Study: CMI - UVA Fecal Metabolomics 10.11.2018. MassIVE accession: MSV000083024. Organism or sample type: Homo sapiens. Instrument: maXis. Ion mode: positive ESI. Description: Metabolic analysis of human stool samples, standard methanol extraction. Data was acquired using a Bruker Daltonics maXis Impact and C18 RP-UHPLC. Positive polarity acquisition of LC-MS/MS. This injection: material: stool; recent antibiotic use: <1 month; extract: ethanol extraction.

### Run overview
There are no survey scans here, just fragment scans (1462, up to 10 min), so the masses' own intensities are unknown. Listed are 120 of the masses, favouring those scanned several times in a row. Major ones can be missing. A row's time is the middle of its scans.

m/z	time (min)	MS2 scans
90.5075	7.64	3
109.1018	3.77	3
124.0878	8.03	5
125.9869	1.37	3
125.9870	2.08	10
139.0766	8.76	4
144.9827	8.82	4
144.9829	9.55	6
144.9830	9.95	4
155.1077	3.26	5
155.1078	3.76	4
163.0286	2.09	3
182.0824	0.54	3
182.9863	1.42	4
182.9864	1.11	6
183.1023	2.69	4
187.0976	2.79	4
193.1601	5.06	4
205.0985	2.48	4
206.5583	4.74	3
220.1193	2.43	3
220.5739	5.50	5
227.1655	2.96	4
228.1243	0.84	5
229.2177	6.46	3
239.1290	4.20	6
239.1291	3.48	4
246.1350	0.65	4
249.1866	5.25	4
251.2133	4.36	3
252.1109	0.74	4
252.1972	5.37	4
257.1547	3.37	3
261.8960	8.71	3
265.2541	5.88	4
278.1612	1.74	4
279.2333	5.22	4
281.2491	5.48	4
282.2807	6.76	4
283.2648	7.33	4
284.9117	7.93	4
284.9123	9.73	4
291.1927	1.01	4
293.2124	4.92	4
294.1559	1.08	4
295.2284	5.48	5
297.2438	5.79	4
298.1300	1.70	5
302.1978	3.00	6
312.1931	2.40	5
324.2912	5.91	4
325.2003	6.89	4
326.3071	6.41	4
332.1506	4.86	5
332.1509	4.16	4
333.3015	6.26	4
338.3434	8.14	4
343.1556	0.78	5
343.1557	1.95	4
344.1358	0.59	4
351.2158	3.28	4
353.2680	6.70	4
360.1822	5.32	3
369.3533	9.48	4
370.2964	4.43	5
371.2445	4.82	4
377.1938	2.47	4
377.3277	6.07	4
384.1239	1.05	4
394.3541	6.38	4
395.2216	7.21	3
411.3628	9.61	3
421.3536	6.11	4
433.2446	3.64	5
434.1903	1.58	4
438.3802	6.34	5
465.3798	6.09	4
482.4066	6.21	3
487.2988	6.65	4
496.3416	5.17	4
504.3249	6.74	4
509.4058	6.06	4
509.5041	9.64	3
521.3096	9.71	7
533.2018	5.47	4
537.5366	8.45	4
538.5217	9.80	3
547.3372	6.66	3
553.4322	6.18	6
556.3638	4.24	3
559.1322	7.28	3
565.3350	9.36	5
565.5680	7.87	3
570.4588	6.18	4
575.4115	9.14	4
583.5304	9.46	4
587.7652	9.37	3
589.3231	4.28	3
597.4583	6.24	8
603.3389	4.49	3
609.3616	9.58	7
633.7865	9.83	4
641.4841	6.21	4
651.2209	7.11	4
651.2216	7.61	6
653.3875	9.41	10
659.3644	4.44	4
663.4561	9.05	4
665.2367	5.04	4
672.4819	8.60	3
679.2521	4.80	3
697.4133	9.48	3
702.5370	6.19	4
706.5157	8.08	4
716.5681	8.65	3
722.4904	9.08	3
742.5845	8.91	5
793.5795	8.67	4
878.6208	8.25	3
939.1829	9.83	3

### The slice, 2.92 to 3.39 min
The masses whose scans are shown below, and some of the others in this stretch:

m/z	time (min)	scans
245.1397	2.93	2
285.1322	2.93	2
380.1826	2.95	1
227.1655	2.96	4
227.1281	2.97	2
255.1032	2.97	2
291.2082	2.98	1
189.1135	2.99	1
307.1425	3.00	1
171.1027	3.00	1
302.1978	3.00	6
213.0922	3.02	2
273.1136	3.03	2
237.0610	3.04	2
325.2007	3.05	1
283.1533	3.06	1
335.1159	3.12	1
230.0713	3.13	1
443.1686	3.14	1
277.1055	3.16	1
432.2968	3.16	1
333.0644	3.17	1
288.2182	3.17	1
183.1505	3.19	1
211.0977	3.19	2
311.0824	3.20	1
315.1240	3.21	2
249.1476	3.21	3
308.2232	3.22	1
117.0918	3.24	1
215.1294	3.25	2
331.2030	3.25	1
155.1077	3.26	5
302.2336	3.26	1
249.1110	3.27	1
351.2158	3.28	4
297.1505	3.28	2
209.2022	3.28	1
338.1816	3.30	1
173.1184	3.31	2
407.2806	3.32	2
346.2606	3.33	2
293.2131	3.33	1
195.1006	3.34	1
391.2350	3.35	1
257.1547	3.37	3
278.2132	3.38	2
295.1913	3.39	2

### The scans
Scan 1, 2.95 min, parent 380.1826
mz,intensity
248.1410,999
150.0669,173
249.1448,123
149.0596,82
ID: Likely CCCCCC(=O)Cc1cnc2ccn(C3OC(CO)C(O)C3O)c(=O)n12 (C18H25N3O6, [M+H]+). Class: Pyrimidine nucleosides.
Candidates for C18H25N3O6 [M+H]+, with the chance of each: 0.76 CCCCCC(=O)Cc1cnc2ccn(C3OC(CO)C(O)C3O)c(=O)n12 | 0.24 not listed
Peak formulas, by exact mass: 150.0669 C7H8N3O+ | 248.1410 C13H18N3O2+ (*n1ccc2ncc(CC(=O)CCCCC)n2c1=O)

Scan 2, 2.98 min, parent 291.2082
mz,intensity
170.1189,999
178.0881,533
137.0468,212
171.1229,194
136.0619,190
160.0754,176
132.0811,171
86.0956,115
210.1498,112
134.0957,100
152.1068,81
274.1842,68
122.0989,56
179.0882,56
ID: Likely formula C17H26N2O2 ([M+H]+, ion C17H27N2O2+). A better scan would help confirm this.
Candidates for C17H26N2O2 [M+H]+, with the chance of each: 0.17 CN(CCC1CNCCC1CC(=O)O)Cc1ccccc1 | 0.04 CC1CC(C)CN(C(C(=O)O)c2ccc(N(C)C)cc2)C1 | 0.79 not listed
Peak formulas, by exact mass: 132.0811 C9H10N+ | 170.1189 C9H16NO2+ | 178.0881 C10H12NO2+ | 210.1498 C12H20NO2+

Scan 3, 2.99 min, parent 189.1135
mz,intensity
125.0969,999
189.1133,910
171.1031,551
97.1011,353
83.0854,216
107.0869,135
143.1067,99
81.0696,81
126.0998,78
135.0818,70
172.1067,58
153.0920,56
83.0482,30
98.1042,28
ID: [M+H]+, C9H16O4, O=C(O)CCCCCCCC(=O)O, Azelaic acid [level 2] Shorthand FA 9:1;O2. Regioisomers cannot be ruled out by MS2.
Peak formulas, by exact mass: 83.0854 C6H11+ | 97.1011 C7H13+ | 107.0869 C8H11+ | 125.0969 C8H13O+ | 135.0818 C9H11O+ | 143.1067 C8H15O2+ | 153.0920 C9H13O2+ | 171.1031 C9H15O3+ | 189.1133 precursor

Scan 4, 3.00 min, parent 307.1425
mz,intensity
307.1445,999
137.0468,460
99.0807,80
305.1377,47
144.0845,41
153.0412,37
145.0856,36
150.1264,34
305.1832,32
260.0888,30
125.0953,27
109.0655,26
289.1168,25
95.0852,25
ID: Small ions: 137.0468 C5H5N4O+, 109.0655 C7H9O+.

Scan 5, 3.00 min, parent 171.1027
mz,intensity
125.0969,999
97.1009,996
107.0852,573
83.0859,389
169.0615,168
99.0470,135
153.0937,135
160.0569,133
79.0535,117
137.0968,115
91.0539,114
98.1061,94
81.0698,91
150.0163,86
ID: Elutes with scan 3, and together they fit one molecule, C9H16O4, as [M+H]+ there and [M+H-H2O]+ here. The ion is then C9H15O3+.
Peak formulas, by exact mass: 81.0698 C6H9+ | 83.0859 C6H11+ | 91.0539 C7H7+ | 97.1009 C7H13+ | 107.0852 C8H11+ | 125.0969 C8H13O+

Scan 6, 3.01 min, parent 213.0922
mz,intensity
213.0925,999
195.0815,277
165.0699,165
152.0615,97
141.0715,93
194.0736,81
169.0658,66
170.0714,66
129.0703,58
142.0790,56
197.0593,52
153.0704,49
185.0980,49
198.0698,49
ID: Composition C14H13O2+; not identified further. A better scan would help confirm this.
Peak formulas, by exact mass: 129.0703 C10H9+ | 141.0715 C11H9+ | 142.0790 C11H10+• | 153.0704 C12H9+ | 169.0658 C12H9O+ | 185.0980 C13H13O+ | 194.0736 C14H10O+• | 195.0815 C14H11O+ | 213.0925 precursor

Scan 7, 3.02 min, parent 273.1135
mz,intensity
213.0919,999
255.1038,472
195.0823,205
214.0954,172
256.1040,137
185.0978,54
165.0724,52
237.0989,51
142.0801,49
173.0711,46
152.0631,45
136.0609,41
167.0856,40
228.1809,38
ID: Likely formula C16H16O4 ([M+H]+, ion C16H17O4+).
Candidates for C16H16O4 [M+H]+, with the chance of each: 0.43 3-[4-(2-carboxyethyl)naphthalen-1-yl]propanoic acid, O=C(O)CCc1ccc(CCC(=O)O)c2ccccc12 | 0.57 not listed
Peak formulas, by exact mass: 167.0856 C13H11+ | 185.0978 C13H13O+ | 195.0823 C14H11O+ | 213.0919 C14H13O2+ | 255.1038 C16H15O3+

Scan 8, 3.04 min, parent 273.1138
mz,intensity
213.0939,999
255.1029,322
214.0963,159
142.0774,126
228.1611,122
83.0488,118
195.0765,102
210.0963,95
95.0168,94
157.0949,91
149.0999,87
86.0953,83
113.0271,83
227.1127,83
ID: Composition C16H17O4+; not identified further. A better scan would help confirm this. Some main peaks are unassigned, so the spectrum may be mixed.

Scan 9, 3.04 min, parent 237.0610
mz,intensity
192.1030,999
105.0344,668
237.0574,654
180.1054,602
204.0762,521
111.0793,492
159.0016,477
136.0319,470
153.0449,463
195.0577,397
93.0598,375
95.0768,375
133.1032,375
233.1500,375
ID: No annotation.

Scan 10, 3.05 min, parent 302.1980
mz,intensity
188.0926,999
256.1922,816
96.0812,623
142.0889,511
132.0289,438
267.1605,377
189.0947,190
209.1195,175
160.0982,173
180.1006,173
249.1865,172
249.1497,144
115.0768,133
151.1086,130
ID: Tentative composition C15H28NO5+.
Peak formulas, by exact mass: 96.0812 C6H10N+ | 115.0768 C6H11O2+ | 160.0982 C7H14NO3+ | 188.0926 C8H14NO4+ | 209.1195 C12H17O3+ | 249.1497 C15H21O3+ | 256.1922 C14H26NO3+ | 267.1605 C15H23O4+

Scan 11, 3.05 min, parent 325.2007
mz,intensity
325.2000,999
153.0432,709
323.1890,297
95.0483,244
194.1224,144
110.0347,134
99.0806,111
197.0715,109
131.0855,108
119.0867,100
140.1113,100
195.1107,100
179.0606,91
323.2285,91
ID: Small ions: 119.0867 C9H11+.

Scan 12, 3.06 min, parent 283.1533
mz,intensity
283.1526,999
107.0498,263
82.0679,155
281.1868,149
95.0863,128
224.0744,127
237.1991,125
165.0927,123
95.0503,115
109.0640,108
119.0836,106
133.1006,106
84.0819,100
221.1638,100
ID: Small ions: 107.0498 C7H7O+, 95.0863 C7H11+, 95.0503 C6H7O+, 84.0819 C5H10N+. Commonly read as 84.0819 (lysine or pipecolate immonium), though other structures fit.

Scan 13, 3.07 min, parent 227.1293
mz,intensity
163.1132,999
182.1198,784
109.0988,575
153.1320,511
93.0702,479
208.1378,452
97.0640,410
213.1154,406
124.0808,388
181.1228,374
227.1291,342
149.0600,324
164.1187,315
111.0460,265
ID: Tentative composition C12H19O4+. Some main peaks are unassigned, so the spectrum may be mixed.

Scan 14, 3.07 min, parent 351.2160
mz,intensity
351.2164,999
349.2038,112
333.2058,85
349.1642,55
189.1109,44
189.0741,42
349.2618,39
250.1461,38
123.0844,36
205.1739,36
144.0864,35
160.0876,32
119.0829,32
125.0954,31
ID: Tentative composition C18H32NaO5+. This ion alone may not settle the call.

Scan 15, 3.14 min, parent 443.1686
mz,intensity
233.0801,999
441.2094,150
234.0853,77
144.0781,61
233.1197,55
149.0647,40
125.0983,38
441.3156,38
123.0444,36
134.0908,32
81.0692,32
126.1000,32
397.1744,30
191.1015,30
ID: Composition C22H28NaO8+; not identified further.
Peak formulas, by exact mass: 233.0801 C11H14NaO4+ | 233.1197 C14H17O3+

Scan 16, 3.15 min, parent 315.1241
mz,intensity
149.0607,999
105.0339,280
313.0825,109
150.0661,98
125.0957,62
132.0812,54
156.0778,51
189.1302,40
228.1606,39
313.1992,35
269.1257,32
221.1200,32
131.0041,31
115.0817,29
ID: Tentatively Diethylene glycol dibenzoate, O=C(OCCOCCOC(=O)c1ccccc1)c1ccccc1 (C18H18O5, [M+H]+).
Candidates for C18H18O5 [M+H]+, with the chance of each: 0.52 Diethylene glycol dibenzoate, O=C(OCCOCCOC(=O)c1ccccc1)c1ccccc1 | 0.48 not listed
Peak formulas, by exact mass: 105.0339 C7H5O+ | 149.0607 C9H9O2+

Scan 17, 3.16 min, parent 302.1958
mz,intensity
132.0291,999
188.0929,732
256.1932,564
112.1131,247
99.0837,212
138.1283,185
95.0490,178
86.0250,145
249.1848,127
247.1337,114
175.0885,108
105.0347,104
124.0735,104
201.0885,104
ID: Composition C15H28NO5+; not identified further. A better scan would help confirm this.
Peak formulas, by exact mass: 86.0250 C3H4NO2+ | 95.0490 C6H7O+ | 105.0347 C7H5O+ | 112.1131 C7H14N+ | 132.0291 C4H6NO4+ | 138.1283 C9H16N+ | 188.0929 C8H14NO4+ | 256.1932 C14H26NO3+

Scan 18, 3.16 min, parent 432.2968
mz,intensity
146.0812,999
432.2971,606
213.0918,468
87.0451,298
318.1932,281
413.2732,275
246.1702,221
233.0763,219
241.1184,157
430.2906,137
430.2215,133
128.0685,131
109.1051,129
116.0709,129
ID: Small ions: 116.0709 C5H10NO2+, 87.0451 C4H7O2+.

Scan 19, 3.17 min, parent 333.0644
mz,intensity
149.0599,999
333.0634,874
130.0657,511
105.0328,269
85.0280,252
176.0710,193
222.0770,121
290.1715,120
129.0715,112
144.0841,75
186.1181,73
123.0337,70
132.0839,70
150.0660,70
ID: Tentatively Sulfadimethoxine, COc1cc(NS(=O)(=O)c2ccc(N)cc2)nc(OC)n1 (C12H14N4O4S, [M+Na]+). This ion alone may not settle the call.
Peak formulas, by exact mass: 85.0280 C4H5O2+ | 105.0328 C5H3N3+• | 129.0715 C10H9+ | 130.0657 C9H8N+ | 149.0599 C9H9O2+ | 176.0710 C10H10NO2+ | 222.0770 C11H12NO4+ | 333.0634 precursor

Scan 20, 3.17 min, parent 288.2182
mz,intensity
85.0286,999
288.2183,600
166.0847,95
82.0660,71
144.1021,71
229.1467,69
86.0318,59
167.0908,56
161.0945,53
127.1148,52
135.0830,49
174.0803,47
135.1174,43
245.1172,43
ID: Composition C15H30NO4+; not identified further.
Peak formulas, by exact mass: 82.0660 C5H8N+ | 85.0286 C4H5O2+ | 135.1174 C10H15+ | 144.1021 C7H14NO2+ | 288.2183 precursor

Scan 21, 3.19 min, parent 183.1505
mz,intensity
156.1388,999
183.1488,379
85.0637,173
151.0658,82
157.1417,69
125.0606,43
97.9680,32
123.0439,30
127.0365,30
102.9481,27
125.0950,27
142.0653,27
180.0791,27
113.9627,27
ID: Likely formula C10H18N2O ([M+H]+, ion C10H19N2O+). A better scan would help confirm this.
Peak formulas, by exact mass: 156.1388 C9H18NO+ | 183.1488 precursor

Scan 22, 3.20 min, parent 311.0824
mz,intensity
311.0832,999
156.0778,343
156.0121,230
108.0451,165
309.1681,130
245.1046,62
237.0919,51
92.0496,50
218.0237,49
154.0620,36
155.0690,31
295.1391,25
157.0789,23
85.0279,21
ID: Elutes with scan 19, and the two masses fit one molecule, C12H14N4O4S, as [M+Na]+ there and [M+H]+ here. Likely Sulfadimethoxine, COc1cc(NS(=O)(=O)c2ccc(N)cc2)nc(OC)n1 (C12H14N4O4S, [M+H]+). Class: Benzene and substituted derivatives.
Candidates for C12H14N4O4S [M+H]+, with the chance of each: 0.76 Sulfadimethoxine, COc1cc(NS(=O)(=O)c2ccc(N)cc2)nc(OC)n1 | 0.09 sulphamoprine, COc1cc(OC)nc(NS(=O)(=O)c2ccc(N)cc2)n1 | 0.05 Sulfadoxine, COc1ncnc(NS(=O)(=O)c2ccc(N)cc2)c1OC | 0.10 not listed
Peak formulas, by exact mass: 92.0496 C6H6N+ (*c1ccc(N)cc1) | 108.0451 C6H6NO+ | 154.0620 C6H8N3O2+ (*Nc1cc(OC)nc(OC)n1) | 156.0121 C6H6NO2S+ (*S(=O)(=O)c1ccc(N)cc1) | 156.0778 C6H10N3O2+ (*Nc1cc(OC)nc(OC)n1) | 218.0237 C6H8N3O4S+ (*S(=O)(=O)Nc1cc(OC)nc(OC)n1) | 245.1046 C12H13N4O2+ | 311.0832 precursor

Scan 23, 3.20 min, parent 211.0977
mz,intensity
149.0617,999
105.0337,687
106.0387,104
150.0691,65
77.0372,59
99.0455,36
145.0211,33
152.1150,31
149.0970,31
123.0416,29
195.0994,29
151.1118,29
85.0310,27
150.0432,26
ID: Composition C11H15O4+; not identified further. A better scan would help confirm this. Some main peaks are unassigned, so the spectrum may be mixed.

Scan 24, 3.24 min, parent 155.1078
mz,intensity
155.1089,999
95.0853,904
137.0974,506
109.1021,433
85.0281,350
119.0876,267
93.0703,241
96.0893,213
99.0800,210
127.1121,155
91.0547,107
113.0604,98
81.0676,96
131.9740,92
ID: Likely formula C9H14O2 ([M+H]+, ion C9H15O2+). A better scan would help confirm this.
Candidates for C9H14O2 [M+H]+, with the chance of each: 0.30 Octahydrocoumarin, trans-(-)-, O=C1CCC2CCCCC2O1 | 0.16 5-pent-1-enyloxolan-2-one, CCCC=CC1CCC(=O)O1 | 0.04 5-(3-methylbut-1-enyl)oxolan-2-one, CC(C)C=CC1CCC(=O)O1 | 0.03 5-(2,2-dimethylcyclopropyl)oxolan-2-one, CC1(C)CC1C1CCC(=O)O1 | 0.47 not listed
Peak formulas, by exact mass: 85.0281 C4H5O2+ | 91.0547 C7H7+ | 93.0703 C7H9+ | 95.0853 C7H11+ | 109.1021 C8H13+ | 113.0604 C6H9O2+ | 127.1121 C8H15O+ | 137.0974 C9H13O+ | 155.1089 precursor

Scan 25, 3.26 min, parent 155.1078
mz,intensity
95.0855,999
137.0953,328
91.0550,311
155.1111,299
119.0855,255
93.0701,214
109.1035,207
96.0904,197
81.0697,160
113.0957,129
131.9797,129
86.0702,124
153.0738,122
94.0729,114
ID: Likely formula C9H14O2 ([M+H]+, ion C9H15O2+).
Candidates for C9H14O2 [M+H]+, with the chance of each: 0.14 Godecke, O=C1CC2(CCCCC2)CO1 | 0.13 Octahydrocoumarin, trans-(-)-, O=C1CCC2CCCCC2O1 | 0.05 5-(1-methylcyclobutyl)oxolan-2-one, CC1(C2CCC(=O)O2)CCC1 | 0.68 not listed
Peak formulas, by exact mass: 81.0697 C6H9+ | 91.0550 C7H7+ | 93.0701 C7H9+ | 95.0855 C7H11+ | 119.0855 C9H11+

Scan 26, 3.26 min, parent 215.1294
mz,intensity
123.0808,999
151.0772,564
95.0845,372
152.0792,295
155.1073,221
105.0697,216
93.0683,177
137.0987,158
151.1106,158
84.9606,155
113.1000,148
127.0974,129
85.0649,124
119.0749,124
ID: Composition C11H19O4+; not identified further. A better scan would help confirm this.

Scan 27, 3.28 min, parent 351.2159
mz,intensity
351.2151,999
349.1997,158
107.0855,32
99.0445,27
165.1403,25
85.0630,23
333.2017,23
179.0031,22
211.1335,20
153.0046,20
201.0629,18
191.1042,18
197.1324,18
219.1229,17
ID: Tentative composition C18H32NaO5+. A better scan would help confirm this.

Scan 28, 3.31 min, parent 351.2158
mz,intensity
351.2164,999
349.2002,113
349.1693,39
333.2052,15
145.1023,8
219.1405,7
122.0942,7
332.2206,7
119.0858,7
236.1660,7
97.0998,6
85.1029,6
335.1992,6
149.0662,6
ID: Tentative composition C18H32NaO5+. A better scan would help confirm this.

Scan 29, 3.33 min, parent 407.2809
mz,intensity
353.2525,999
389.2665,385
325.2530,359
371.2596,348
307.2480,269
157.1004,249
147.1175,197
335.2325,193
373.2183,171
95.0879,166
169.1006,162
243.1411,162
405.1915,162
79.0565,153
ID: Composition C24H39O5+; not identified further.

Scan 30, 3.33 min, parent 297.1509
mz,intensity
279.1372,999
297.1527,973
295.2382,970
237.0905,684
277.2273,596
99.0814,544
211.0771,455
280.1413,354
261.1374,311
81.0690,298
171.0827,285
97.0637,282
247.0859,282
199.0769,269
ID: Small ions: 99.0814 C6H11O+.

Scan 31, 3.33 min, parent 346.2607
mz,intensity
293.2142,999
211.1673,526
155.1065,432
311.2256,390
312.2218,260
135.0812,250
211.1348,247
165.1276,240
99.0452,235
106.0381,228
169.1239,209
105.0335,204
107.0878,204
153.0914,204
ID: Tentative composition C18H36NO5+. A better scan would help confirm this.

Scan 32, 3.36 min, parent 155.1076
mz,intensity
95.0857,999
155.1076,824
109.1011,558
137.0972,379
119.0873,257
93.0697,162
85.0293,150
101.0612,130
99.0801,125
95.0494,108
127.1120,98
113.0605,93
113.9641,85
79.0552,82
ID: Composition C9H15O2+; not identified further.
Peak formulas, by exact mass: 79.0552 C6H7+ | 85.0293 C4H5O2+ | 93.0697 C7H9+ | 95.0494 C6H7O+ | 95.0857 C7H11+ | 99.0801 C6H11O+ | 101.0612 C5H9O2+ | 109.1011 C8H13+ | 113.0605 C6H9O2+ | 127.1120 C8H15O+ | 137.0972 C9H13O+ | 155.1076 precursor

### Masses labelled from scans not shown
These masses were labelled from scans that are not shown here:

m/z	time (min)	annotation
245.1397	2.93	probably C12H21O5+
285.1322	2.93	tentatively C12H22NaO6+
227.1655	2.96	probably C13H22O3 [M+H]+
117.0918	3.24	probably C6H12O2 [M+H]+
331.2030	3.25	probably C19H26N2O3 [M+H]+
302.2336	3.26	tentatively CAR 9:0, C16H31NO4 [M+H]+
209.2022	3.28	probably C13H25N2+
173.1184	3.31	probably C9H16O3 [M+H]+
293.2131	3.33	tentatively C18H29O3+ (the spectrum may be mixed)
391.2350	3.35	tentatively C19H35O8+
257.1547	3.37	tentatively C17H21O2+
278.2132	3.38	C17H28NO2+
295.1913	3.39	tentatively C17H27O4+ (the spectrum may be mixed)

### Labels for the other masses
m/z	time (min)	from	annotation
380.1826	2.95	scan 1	likely CCCCCC(=O)Cc1cnc2ccn(C3OC(CO)C(O)C3O)c(=O)n12, C18H25N3O6 [M+H]+
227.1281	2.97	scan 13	tentatively C12H19O4+ (the spectrum may be mixed)
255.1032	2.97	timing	probably [M+H-H2O]+ of the molecule that gives 273.1136 (C16H16O4)
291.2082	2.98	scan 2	probably C17H26N2O2 [M+H]+
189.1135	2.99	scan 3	putatively Azelaic acid, C9H16O4 [M+H]+
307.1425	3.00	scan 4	unlabelled
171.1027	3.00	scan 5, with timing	probably [M+H-H2O]+ of the molecule that gives 189.1135 (putatively Azelaic acid)
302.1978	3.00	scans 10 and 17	tentatively C15H28NO5+
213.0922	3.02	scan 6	probably C14H13O2+
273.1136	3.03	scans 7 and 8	probably C16H16O4 [M+H]+
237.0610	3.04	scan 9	unlabelled
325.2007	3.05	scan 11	unlabelled
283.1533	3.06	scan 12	unlabelled
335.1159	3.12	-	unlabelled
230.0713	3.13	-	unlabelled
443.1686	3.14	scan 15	C22H28NaO8+
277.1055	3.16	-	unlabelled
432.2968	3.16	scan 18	unlabelled
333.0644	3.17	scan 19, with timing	probably [M+Na]+ of the molecule that gives 311.0824 (likely Sulfadimethoxine), often an added standard
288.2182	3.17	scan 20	C15H30NO4+
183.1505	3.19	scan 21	probably C10H18N2O [M+H]+
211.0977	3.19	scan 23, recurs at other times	probably C11H15O4+ (the spectrum may be mixed) (perhaps background, or a peak's tail)
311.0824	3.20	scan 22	likely Sulfadimethoxine, C12H14N4O4S [M+H]+, often an added standard
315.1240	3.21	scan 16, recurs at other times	tentatively Diethylene glycol dibenzoate, C18H18O5 [M+H]+, usually a lab contaminant (perhaps background, or a peak's tail)
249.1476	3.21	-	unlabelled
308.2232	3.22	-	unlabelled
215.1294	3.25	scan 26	probably C11H19O4+
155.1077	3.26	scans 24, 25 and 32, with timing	probably [M+H-H2O]+ of the molecule that gives 173.1184 (C9H16O3)
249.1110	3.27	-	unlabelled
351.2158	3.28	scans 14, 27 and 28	tentatively C18H32NaO5+
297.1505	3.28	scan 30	unlabelled
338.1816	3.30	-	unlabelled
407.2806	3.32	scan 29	probably C24H39O5+
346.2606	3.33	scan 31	tentatively C18H36NO5+
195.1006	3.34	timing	probably [M+Na]+ of the molecule that gives 173.1184 (C9H16O3)

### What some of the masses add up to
- At 2.99 min, 2 masses probably come from one molecule, putatively Azelaic acid (C9H16O4): 189.1135 [M+H]+ and 171.1027 [M+H-H2O]+.
- At 3.03 min, 2 masses probably come from one molecule, C16H16O4: 273.1136 [M+H]+ and 255.1032 [M+H-H2O]+.
- At 3.20 min, 2 masses probably come from one molecule, likely Sulfadimethoxine (C12H14N4O4S), often an added standard: 311.0824 [M+H]+ and 333.0644 [M+Na]+.
- At 3.31 min, 3 masses probably come from one molecule, C9H16O3: 173.1184 [M+H]+, 195.1006 [M+Na]+ and 155.1077 [M+H-H2O]+.